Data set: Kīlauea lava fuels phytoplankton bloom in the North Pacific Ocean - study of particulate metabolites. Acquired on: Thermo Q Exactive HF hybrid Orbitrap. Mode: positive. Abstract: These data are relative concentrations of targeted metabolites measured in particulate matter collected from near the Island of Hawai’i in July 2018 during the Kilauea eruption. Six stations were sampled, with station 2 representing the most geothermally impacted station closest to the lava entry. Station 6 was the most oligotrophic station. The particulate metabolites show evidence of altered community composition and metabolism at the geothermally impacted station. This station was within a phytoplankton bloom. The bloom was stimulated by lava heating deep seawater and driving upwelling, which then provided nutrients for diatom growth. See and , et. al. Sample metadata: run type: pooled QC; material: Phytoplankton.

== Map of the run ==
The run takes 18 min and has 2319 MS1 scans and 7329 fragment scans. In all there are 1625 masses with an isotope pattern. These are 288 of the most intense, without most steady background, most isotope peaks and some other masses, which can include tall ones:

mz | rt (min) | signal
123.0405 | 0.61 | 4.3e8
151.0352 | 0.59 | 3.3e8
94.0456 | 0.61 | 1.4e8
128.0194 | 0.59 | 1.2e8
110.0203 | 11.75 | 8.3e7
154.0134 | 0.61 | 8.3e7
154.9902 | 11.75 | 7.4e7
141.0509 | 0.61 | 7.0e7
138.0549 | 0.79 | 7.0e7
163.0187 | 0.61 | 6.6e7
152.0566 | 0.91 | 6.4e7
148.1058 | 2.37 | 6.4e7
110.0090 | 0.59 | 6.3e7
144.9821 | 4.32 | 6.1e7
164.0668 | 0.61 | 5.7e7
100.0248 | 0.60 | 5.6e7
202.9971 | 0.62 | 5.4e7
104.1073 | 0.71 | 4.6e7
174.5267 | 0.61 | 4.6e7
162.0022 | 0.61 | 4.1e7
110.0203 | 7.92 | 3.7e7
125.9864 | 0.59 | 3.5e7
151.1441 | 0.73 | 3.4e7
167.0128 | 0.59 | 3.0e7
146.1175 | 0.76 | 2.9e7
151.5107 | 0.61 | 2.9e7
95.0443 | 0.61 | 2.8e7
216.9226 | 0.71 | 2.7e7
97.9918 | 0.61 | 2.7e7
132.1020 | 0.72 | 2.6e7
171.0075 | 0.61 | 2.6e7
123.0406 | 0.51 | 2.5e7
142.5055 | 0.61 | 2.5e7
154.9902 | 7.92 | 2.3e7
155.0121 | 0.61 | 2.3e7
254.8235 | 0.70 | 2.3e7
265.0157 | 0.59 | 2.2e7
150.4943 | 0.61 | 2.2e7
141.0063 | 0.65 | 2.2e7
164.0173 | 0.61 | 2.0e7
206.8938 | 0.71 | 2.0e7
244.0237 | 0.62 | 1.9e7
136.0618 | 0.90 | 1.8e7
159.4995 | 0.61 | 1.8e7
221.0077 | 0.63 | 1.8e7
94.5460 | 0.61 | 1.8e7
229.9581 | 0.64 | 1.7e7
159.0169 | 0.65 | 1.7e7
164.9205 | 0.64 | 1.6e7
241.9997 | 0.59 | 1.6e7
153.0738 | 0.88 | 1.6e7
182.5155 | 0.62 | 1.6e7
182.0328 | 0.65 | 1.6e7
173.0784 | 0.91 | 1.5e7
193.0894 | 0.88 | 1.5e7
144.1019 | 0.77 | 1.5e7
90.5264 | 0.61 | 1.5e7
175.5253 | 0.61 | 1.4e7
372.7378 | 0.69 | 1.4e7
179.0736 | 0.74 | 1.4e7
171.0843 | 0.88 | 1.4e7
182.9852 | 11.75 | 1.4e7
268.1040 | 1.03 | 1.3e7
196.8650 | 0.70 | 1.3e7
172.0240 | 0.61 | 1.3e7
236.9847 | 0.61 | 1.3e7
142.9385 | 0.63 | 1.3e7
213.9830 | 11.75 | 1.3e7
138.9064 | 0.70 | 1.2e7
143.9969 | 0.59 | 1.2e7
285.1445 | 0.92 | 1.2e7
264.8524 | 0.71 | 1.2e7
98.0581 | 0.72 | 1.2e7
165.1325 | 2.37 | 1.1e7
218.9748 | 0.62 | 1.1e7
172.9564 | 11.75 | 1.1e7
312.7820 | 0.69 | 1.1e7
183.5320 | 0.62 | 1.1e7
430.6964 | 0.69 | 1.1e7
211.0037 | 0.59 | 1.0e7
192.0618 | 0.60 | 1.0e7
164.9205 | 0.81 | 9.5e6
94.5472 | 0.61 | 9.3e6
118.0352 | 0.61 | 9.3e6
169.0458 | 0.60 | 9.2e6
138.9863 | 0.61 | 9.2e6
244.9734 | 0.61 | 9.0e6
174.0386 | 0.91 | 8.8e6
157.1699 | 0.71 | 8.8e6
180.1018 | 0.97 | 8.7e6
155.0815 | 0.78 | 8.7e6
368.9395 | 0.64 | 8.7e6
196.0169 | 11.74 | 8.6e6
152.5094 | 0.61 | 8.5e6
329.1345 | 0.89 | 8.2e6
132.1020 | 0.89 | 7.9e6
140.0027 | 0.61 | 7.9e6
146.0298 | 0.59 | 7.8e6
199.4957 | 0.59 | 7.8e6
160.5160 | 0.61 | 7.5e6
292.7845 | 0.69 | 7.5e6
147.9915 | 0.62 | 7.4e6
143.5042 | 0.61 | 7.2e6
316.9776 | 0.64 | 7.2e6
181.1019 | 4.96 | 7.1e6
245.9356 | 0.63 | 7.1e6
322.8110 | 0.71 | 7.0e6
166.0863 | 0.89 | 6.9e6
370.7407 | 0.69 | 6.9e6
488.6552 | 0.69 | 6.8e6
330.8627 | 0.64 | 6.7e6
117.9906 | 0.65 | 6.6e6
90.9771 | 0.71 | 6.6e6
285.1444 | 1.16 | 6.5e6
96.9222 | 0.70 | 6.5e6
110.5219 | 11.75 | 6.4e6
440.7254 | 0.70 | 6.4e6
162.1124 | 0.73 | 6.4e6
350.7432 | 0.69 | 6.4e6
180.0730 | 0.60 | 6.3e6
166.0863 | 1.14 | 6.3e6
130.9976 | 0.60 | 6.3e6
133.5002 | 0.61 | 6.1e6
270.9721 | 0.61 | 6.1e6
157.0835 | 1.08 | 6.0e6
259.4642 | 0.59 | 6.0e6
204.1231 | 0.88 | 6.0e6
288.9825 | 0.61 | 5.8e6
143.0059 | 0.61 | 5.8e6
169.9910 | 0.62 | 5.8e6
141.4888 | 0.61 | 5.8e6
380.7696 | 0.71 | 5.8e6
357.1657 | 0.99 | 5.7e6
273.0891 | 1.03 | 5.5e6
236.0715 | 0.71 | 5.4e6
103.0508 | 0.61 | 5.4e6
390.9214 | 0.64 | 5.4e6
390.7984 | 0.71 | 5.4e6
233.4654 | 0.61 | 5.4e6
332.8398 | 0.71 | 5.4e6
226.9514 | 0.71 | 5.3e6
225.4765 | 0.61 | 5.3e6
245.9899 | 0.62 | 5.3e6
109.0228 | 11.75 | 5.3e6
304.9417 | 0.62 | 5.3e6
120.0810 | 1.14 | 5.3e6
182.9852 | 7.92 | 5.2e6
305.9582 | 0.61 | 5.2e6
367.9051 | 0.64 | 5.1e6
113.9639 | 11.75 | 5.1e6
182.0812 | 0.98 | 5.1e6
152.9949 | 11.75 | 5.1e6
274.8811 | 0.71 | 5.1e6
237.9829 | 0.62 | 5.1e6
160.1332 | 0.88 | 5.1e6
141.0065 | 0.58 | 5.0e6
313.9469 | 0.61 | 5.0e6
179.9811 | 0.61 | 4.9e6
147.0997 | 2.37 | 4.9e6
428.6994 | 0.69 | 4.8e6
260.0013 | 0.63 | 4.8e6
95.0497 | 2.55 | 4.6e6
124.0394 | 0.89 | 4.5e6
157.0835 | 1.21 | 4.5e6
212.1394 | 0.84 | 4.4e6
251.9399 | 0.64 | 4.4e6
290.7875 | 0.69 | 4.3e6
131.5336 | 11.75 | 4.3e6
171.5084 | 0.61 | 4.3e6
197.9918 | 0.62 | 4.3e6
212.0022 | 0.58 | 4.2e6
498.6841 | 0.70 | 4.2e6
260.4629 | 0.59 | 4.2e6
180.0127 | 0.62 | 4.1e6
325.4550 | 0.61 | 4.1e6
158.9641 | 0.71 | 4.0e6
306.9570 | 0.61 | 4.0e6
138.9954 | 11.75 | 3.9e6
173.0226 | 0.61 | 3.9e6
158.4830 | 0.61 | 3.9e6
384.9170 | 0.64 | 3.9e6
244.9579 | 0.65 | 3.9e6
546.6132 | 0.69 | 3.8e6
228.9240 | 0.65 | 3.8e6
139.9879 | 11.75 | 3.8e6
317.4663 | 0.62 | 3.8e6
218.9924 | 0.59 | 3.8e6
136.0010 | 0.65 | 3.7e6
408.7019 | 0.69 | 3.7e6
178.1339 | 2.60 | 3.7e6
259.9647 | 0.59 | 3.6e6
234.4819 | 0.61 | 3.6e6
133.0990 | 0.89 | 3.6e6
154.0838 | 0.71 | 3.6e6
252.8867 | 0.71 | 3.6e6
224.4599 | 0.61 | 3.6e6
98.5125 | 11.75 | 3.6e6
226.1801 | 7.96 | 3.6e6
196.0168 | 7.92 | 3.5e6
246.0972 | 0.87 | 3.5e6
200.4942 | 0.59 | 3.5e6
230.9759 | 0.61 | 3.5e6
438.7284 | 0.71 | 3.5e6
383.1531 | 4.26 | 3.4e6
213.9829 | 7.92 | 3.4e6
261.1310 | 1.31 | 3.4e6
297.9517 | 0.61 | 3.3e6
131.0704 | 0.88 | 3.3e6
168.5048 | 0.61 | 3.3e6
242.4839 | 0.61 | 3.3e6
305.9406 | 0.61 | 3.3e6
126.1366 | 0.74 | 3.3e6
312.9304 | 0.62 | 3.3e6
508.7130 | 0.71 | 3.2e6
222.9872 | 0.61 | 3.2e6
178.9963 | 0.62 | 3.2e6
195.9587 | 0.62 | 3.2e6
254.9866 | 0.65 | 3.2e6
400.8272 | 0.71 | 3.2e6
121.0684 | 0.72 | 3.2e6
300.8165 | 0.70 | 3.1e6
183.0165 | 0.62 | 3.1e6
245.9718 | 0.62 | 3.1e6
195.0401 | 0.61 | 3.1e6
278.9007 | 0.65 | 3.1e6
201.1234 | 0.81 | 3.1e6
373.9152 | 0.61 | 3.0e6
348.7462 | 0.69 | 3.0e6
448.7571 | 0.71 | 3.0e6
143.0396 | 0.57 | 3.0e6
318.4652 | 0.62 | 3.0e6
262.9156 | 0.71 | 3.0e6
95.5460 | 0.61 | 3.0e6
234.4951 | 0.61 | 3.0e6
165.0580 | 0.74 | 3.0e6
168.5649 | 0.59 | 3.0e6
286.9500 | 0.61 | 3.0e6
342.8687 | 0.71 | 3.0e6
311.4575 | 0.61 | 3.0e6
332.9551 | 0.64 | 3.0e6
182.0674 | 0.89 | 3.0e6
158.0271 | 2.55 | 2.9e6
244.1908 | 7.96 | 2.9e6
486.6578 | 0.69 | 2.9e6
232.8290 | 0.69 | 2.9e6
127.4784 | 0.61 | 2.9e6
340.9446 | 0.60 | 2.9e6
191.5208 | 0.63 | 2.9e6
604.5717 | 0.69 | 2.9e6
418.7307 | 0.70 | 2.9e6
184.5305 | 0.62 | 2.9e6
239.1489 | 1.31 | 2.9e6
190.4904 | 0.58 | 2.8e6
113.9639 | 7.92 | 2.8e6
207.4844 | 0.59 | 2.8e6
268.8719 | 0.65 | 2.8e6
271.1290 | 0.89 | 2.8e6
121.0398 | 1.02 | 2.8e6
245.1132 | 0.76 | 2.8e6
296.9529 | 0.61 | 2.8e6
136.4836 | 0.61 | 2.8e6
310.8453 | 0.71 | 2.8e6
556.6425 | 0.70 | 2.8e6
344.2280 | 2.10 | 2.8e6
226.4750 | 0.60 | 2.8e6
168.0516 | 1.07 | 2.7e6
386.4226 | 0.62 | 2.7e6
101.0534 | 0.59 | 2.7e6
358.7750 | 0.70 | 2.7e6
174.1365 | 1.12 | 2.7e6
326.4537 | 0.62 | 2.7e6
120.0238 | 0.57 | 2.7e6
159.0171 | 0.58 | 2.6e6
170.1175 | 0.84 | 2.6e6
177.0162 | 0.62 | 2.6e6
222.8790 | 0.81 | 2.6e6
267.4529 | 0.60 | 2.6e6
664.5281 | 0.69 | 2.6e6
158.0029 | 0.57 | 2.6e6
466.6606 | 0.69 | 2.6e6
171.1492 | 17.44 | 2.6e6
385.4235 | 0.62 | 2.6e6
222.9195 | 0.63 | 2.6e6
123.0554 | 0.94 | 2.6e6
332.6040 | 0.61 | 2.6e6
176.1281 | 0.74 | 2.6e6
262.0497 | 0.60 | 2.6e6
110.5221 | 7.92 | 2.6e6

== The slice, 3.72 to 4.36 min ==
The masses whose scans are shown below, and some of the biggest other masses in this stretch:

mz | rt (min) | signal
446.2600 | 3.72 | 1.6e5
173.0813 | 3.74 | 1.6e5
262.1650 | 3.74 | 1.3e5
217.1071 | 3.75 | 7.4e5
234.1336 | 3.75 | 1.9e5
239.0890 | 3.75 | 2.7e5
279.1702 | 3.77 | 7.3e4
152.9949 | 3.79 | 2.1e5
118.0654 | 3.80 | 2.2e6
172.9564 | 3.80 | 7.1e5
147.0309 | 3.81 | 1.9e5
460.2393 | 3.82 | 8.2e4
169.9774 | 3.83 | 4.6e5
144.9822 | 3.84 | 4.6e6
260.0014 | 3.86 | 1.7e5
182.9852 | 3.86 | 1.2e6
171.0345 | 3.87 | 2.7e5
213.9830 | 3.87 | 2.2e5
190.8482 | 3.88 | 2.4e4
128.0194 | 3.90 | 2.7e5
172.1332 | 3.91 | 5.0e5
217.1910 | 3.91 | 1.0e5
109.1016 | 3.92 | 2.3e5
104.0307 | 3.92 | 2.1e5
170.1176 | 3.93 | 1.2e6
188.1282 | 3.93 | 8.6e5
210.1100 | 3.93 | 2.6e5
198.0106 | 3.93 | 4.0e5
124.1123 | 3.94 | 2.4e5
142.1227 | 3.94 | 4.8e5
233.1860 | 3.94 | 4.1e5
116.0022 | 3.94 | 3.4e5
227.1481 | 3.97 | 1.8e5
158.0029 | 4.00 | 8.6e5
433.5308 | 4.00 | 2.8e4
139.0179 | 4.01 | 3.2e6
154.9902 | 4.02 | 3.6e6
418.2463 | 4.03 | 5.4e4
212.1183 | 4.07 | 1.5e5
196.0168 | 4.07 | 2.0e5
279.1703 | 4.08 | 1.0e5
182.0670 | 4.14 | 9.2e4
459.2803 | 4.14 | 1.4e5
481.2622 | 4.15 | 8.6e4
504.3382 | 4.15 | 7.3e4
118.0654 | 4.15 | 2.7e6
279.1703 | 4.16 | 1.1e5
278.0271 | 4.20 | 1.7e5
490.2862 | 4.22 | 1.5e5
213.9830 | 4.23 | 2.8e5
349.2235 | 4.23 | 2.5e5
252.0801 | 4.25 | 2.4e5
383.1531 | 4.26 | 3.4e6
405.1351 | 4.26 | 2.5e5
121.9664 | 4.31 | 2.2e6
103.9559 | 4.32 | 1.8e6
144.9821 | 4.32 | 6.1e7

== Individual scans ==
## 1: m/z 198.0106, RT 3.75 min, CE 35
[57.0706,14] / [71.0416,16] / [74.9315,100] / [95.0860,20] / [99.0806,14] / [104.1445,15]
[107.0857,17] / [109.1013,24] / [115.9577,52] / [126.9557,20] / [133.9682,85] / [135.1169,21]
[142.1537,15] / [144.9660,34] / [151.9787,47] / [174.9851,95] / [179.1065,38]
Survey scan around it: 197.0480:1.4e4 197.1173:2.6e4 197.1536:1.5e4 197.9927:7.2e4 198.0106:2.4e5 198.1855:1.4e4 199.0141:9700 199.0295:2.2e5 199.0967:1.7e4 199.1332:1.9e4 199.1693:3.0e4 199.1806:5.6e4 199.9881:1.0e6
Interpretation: Likely inorganic or metal-containing ion. Estimated probability 0.80.

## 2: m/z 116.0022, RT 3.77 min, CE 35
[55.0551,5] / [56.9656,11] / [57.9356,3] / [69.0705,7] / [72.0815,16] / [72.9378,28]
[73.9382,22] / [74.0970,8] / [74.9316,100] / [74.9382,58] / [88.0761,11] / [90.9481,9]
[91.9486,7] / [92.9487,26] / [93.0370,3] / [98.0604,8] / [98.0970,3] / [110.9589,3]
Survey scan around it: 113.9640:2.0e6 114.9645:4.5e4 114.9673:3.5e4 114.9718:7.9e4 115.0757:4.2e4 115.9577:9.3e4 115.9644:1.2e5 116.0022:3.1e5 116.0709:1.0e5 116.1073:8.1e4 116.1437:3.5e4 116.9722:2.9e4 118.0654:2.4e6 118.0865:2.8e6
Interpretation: Likely inorganic or metal-containing ion. Estimated probability 0.80. The spectrum may be mixed.

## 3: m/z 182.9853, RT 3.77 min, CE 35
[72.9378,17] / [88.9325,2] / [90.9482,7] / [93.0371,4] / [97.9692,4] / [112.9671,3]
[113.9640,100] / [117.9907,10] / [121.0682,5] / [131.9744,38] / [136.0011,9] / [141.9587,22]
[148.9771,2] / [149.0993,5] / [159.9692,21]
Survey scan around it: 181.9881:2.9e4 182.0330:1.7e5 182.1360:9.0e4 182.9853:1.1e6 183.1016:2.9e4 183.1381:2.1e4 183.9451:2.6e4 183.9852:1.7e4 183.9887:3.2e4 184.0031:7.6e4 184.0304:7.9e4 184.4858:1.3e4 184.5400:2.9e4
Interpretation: Likely inorganic or metal-containing ion. Estimated probability 0.80.

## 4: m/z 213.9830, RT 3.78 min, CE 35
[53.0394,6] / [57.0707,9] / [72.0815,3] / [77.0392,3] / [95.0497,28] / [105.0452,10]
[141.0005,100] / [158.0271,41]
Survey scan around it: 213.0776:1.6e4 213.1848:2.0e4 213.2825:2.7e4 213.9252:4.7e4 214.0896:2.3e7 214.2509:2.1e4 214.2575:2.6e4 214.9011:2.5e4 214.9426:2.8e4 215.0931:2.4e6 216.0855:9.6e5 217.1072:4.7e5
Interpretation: Unknown. The spectrum may be mixed.

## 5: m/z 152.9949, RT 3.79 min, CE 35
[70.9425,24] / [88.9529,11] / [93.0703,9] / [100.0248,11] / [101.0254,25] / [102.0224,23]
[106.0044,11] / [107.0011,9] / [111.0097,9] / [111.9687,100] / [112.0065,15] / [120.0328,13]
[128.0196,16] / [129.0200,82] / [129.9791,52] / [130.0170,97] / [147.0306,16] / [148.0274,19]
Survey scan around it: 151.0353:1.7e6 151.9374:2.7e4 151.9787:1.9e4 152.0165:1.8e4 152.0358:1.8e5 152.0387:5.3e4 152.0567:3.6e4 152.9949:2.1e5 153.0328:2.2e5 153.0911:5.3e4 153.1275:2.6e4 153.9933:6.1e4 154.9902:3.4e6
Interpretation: No confident match or formula. The spectrum may be mixed.

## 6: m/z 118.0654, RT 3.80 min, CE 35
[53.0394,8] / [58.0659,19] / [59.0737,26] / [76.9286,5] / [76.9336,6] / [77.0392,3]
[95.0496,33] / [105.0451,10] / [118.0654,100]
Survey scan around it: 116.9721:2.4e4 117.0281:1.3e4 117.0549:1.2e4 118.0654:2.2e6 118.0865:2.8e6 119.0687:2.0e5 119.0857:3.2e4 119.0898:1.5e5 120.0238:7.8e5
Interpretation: The ion is C8H8N+. The spectrum may be mixed.

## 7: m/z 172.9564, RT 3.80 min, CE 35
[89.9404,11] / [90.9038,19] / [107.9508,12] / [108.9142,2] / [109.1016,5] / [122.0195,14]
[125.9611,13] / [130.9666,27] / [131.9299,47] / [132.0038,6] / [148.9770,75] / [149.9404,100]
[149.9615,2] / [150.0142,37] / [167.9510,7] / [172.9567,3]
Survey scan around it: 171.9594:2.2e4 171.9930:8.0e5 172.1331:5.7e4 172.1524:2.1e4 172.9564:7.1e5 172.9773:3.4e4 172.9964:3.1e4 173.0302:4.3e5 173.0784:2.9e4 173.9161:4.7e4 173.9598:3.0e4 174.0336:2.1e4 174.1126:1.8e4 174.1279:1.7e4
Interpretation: Likely inorganic or metal-containing ion. Estimated probability 0.80.

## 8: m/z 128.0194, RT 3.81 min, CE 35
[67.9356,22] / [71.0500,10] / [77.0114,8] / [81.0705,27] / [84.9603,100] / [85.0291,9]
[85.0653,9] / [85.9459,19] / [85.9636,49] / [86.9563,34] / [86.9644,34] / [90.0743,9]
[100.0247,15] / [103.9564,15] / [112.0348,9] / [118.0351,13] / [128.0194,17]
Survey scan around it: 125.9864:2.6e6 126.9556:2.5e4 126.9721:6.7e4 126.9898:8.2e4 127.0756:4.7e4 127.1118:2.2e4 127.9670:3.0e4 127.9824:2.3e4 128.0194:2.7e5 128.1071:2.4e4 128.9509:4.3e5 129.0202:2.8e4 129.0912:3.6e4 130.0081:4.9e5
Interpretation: Precursor loses CO to 100.0247.

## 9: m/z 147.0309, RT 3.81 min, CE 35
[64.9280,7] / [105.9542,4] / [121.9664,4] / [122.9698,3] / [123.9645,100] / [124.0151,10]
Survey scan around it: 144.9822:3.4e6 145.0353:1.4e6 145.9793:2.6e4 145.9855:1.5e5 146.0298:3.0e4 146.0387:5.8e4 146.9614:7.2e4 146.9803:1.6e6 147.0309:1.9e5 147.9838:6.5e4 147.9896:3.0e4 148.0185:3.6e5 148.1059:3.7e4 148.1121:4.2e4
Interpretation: Likely inorganic or metal-containing ion. Estimated probability 0.80. The spectrum may be mixed.

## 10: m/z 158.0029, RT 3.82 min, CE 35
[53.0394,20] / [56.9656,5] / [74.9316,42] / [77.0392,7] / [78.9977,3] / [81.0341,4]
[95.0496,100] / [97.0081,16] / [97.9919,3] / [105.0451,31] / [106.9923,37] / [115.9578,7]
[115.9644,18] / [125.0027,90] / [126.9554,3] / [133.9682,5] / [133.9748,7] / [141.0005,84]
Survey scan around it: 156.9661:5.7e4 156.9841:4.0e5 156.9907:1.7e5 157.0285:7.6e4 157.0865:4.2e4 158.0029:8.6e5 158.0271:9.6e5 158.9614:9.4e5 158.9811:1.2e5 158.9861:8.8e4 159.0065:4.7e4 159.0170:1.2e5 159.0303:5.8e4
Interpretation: Not annotated. The spectrum may be mixed.

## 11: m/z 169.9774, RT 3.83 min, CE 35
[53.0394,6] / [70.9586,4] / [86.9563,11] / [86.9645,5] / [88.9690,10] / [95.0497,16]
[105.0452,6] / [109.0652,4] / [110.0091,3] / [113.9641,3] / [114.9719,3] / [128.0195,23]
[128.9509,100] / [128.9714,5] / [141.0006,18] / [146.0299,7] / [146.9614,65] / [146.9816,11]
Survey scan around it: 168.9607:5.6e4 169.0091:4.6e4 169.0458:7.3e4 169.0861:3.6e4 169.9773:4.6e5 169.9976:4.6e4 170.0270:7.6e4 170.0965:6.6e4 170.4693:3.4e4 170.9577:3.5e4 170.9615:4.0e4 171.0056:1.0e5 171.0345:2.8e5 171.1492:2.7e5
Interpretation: Probably not a sample metabolite as such: iron adduct ion, FeC4H6N2O2+. Estimated probability 0.85.

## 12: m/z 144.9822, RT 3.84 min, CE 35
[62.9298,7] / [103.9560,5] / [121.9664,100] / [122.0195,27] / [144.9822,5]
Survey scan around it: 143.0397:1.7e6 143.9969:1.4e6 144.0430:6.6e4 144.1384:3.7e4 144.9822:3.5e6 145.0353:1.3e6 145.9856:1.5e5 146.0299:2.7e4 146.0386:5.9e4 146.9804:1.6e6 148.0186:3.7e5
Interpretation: Likely inorganic or metal-containing ion. Estimated probability 0.80.

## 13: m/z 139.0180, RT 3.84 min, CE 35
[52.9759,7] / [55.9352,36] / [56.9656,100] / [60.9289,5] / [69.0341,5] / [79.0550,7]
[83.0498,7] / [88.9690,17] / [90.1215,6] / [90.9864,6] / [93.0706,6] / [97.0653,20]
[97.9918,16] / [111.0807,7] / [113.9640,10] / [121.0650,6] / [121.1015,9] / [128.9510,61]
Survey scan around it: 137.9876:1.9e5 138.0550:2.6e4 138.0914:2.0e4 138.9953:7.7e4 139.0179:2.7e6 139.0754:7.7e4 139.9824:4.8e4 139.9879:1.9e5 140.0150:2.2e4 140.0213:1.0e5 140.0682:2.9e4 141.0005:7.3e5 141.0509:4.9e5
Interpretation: No confident match or formula.

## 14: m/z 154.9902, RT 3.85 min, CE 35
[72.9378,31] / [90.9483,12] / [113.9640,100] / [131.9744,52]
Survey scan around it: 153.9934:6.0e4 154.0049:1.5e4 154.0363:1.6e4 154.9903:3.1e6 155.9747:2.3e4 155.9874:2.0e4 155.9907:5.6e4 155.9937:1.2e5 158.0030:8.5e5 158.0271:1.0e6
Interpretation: Likely inorganic or metal-containing ion. Estimated probability 0.80.

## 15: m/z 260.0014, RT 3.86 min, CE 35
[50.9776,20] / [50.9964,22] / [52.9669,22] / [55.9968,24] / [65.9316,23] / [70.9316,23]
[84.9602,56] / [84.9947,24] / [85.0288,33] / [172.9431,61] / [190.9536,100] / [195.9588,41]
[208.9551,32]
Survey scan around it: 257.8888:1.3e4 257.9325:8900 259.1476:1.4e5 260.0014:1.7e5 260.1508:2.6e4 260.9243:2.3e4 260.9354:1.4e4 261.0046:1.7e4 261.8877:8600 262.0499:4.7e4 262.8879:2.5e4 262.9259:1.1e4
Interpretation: Likely inorganic or metal-containing ion. Estimated probability 0.65.

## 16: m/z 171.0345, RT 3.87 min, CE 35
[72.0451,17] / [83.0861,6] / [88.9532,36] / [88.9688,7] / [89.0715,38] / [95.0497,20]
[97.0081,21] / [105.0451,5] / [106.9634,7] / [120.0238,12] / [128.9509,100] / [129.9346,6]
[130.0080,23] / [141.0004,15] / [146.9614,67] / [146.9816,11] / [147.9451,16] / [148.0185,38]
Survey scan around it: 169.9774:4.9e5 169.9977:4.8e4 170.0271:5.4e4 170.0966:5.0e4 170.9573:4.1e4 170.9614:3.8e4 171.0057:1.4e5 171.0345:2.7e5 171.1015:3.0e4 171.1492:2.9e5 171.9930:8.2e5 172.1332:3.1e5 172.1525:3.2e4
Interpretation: No confident match or formula. The spectrum may be mixed.

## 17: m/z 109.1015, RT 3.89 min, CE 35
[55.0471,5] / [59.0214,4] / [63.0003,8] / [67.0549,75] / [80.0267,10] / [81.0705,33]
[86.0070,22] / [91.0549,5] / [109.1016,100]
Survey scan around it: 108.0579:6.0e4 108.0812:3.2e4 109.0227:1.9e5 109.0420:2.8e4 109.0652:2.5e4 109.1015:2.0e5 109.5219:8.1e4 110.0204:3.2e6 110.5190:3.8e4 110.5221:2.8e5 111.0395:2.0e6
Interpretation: Best ion formula, uncertain: C8H13+. Estimated probability 0.63. The spectrum may be mixed.
Assigned peaks:
- 67.0549: C5H7+ loss of C3H6
- 81.0705: C6H9+ loss of C2H4
- 109.1016: precursor

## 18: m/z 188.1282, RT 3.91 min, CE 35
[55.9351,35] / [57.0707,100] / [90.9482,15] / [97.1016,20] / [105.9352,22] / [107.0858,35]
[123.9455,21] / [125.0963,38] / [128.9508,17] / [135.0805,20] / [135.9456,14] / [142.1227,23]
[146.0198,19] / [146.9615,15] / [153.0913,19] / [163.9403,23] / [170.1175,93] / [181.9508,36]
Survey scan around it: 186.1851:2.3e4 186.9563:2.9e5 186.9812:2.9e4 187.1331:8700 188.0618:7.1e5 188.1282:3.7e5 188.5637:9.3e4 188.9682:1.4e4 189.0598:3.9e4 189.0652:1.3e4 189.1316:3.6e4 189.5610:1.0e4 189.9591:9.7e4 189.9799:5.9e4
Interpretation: The ion is C9H18NO3+. Estimated probability 0.99.
Ranked candidates for C9H17NO3 [M+H]+:
- 9-amino-9-oxononanoic acid, NC(=O)CCCCCCCC(=O)O: 0.15
- 8-amino-7-oxononanoic acid, CC(N)C(=O)CCCCCC(=O)O: 0.08
- 9-amino-8-oxononanoic acid, NCC(=O)CCCCCCC(=O)O: 0.03
- none of these: 0.74
Assigned peaks:
- 57.0707: C4H9+
- 97.1016: C7H13+ loss of C2H5NO3
- 107.0858: C8H11+
- 125.0963: C8H13O+ loss of CH5NO2
- 135.0805: C9H11O+ loss of 2 H2O + NH3
- 142.1227: C8H16NO+ loss of CH2O2
- 153.0913: C9H13O2+ loss of H2O + NH3
- 170.1175: C9H16NO2+ loss of H2O

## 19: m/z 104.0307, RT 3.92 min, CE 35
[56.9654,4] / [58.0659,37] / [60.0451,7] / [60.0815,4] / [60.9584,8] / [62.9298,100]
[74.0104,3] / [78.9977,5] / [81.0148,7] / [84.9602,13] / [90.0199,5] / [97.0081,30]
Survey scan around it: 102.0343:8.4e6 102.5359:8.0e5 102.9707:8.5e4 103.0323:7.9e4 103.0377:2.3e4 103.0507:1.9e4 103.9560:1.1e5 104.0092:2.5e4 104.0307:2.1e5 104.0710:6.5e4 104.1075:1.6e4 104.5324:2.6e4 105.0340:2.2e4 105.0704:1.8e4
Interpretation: Unknown. The spectrum may be mixed.

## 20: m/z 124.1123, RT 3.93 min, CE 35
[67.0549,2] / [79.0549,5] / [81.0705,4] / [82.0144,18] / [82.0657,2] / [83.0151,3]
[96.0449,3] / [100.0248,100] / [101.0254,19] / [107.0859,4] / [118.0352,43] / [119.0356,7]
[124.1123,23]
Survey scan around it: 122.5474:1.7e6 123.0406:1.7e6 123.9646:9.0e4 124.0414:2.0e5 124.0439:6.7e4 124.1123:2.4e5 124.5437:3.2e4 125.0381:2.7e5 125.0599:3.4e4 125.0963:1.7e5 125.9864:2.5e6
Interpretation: The ion is C8H14N+. May be an in-source fragment. Some main peaks are unassigned, so the spectrum may be mixed. The spectrum may be mixed.

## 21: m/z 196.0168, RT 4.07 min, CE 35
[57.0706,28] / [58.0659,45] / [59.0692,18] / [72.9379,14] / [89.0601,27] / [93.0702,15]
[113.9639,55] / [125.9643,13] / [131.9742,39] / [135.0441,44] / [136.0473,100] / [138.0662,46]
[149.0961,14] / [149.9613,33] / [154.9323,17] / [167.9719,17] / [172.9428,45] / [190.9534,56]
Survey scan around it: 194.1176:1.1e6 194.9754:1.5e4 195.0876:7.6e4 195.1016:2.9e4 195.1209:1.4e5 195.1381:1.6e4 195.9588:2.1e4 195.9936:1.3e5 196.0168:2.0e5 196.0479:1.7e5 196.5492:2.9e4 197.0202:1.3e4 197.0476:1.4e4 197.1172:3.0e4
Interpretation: Unassigned. The spectrum may be mixed.

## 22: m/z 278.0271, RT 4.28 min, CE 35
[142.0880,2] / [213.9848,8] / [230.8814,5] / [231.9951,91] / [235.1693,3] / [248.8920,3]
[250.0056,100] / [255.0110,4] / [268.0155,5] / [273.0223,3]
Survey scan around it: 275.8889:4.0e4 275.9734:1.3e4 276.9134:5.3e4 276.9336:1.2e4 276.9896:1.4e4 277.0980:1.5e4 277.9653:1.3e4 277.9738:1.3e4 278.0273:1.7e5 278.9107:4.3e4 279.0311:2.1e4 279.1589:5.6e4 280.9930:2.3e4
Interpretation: Likely metal adduct ion. Estimated probability 0.59.

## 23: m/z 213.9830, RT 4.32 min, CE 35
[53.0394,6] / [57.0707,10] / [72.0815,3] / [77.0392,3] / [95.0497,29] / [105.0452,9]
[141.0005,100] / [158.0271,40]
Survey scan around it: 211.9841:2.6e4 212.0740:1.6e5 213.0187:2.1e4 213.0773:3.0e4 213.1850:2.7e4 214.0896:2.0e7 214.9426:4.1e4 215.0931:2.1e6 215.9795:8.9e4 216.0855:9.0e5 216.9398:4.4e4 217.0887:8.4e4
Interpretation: Not annotated. The spectrum may be mixed.

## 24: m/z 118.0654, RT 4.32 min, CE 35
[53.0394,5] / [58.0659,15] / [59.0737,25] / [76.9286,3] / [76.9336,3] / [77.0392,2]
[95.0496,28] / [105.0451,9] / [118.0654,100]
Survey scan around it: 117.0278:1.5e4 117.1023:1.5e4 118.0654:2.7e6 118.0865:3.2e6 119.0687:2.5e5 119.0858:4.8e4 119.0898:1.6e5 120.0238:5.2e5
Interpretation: The ion is C8H8N+. The spectrum may be mixed.

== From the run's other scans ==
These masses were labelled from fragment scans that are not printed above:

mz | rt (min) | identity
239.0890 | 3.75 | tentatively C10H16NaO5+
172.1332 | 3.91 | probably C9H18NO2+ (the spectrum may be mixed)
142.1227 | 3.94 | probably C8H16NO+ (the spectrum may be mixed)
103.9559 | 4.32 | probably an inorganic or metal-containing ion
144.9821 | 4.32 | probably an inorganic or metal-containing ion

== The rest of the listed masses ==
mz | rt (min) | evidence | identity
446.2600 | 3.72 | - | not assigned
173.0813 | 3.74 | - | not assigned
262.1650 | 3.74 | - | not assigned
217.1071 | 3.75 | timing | probably [M+H]+ of the molecule that gives 239.0890 (tentatively C10H16O5)
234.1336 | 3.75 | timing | probably [M+NH4]+ of the molecule that gives 239.0890 (tentatively C10H16O5)
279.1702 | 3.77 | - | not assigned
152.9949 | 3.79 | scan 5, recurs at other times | not assigned (perhaps background, or a peak's tail)
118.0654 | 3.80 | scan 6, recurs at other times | probably C8H8N+ (the spectrum may be mixed) (perhaps background, or a peak's tail)
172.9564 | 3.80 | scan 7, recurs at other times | probably an inorganic or metal-containing ion (perhaps background, or a peak's tail)
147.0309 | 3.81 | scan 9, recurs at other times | probably an inorganic or metal-containing ion (perhaps background, or a peak's tail)
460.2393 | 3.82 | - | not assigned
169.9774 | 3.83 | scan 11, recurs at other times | probably an iron adduct ion (perhaps background, or a peak's tail)
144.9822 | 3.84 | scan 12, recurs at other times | probably an inorganic or metal-containing ion (perhaps background, or a peak's tail)
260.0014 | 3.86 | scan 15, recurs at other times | probably an inorganic or metal-containing ion (perhaps background, or a peak's tail)
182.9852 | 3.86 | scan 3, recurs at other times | probably an inorganic or metal-containing ion (perhaps background, or a peak's tail)
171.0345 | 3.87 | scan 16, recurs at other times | not assigned (perhaps background, or a peak's tail)
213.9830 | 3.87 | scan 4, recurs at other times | not assigned (perhaps background, or a peak's tail)
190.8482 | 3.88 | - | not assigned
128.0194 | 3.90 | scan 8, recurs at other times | not assigned (perhaps background, or a peak's tail)
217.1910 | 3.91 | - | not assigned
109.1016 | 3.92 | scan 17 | tentatively C8H13+ (the spectrum may be mixed)
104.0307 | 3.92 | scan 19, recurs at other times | not assigned (perhaps background, or a peak's tail)
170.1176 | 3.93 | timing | probably [M+H-H2O]+ of the molecule that gives 188.1282 (C9H17NO3)
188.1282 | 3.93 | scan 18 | C9H18NO3+, which with 210.1100 and 170.1176 fits [M+H]+ of C9H17NO3
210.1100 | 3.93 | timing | probably [M+Na]+ of the molecule that gives 188.1282 (C9H17NO3)
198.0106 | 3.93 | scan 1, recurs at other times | probably an inorganic or metal-containing ion (perhaps background, or a peak's tail)
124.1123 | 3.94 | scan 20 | probably C8H14N+ (the spectrum may be mixed)
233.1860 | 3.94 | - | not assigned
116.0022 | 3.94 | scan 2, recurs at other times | probably an inorganic or metal-containing ion (perhaps background, or a peak's tail)
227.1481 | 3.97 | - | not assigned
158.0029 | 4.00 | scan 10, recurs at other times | not assigned (perhaps background, or a peak's tail)
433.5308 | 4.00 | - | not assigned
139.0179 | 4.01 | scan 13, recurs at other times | not assigned (perhaps background, or a peak's tail)
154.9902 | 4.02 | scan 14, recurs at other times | probably an inorganic or metal-containing ion (perhaps background, or a peak's tail)
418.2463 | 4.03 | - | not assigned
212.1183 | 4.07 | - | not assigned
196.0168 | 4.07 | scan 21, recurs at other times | not assigned (perhaps background, or a peak's tail)
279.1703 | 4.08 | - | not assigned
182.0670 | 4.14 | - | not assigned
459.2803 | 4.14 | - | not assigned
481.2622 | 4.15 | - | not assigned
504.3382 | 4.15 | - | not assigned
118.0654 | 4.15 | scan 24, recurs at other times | probably C8H8N+ (the spectrum may be mixed) (perhaps background, or a peak's tail)
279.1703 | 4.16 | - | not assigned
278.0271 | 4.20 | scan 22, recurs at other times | probably a metal adduct ion (perhaps background, or a peak's tail)
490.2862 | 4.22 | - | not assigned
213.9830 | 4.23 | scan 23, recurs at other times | not assigned (perhaps background, or a peak's tail)
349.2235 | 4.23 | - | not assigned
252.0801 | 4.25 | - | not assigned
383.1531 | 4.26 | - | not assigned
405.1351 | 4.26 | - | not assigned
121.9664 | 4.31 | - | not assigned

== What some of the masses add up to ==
- At 3.75 min, 3 masses probably come from one molecule, C10H16O5: 239.0890 [M+Na]+, 217.1071 [M+H]+ and 234.1336 [M+NH4]+.
- At 3.93 min, 3 masses probably come from one molecule, C9H17NO3: 188.1282 [M+H]+, 210.1100 [M+Na]+ and 170.1176 [M+H-H2O]+.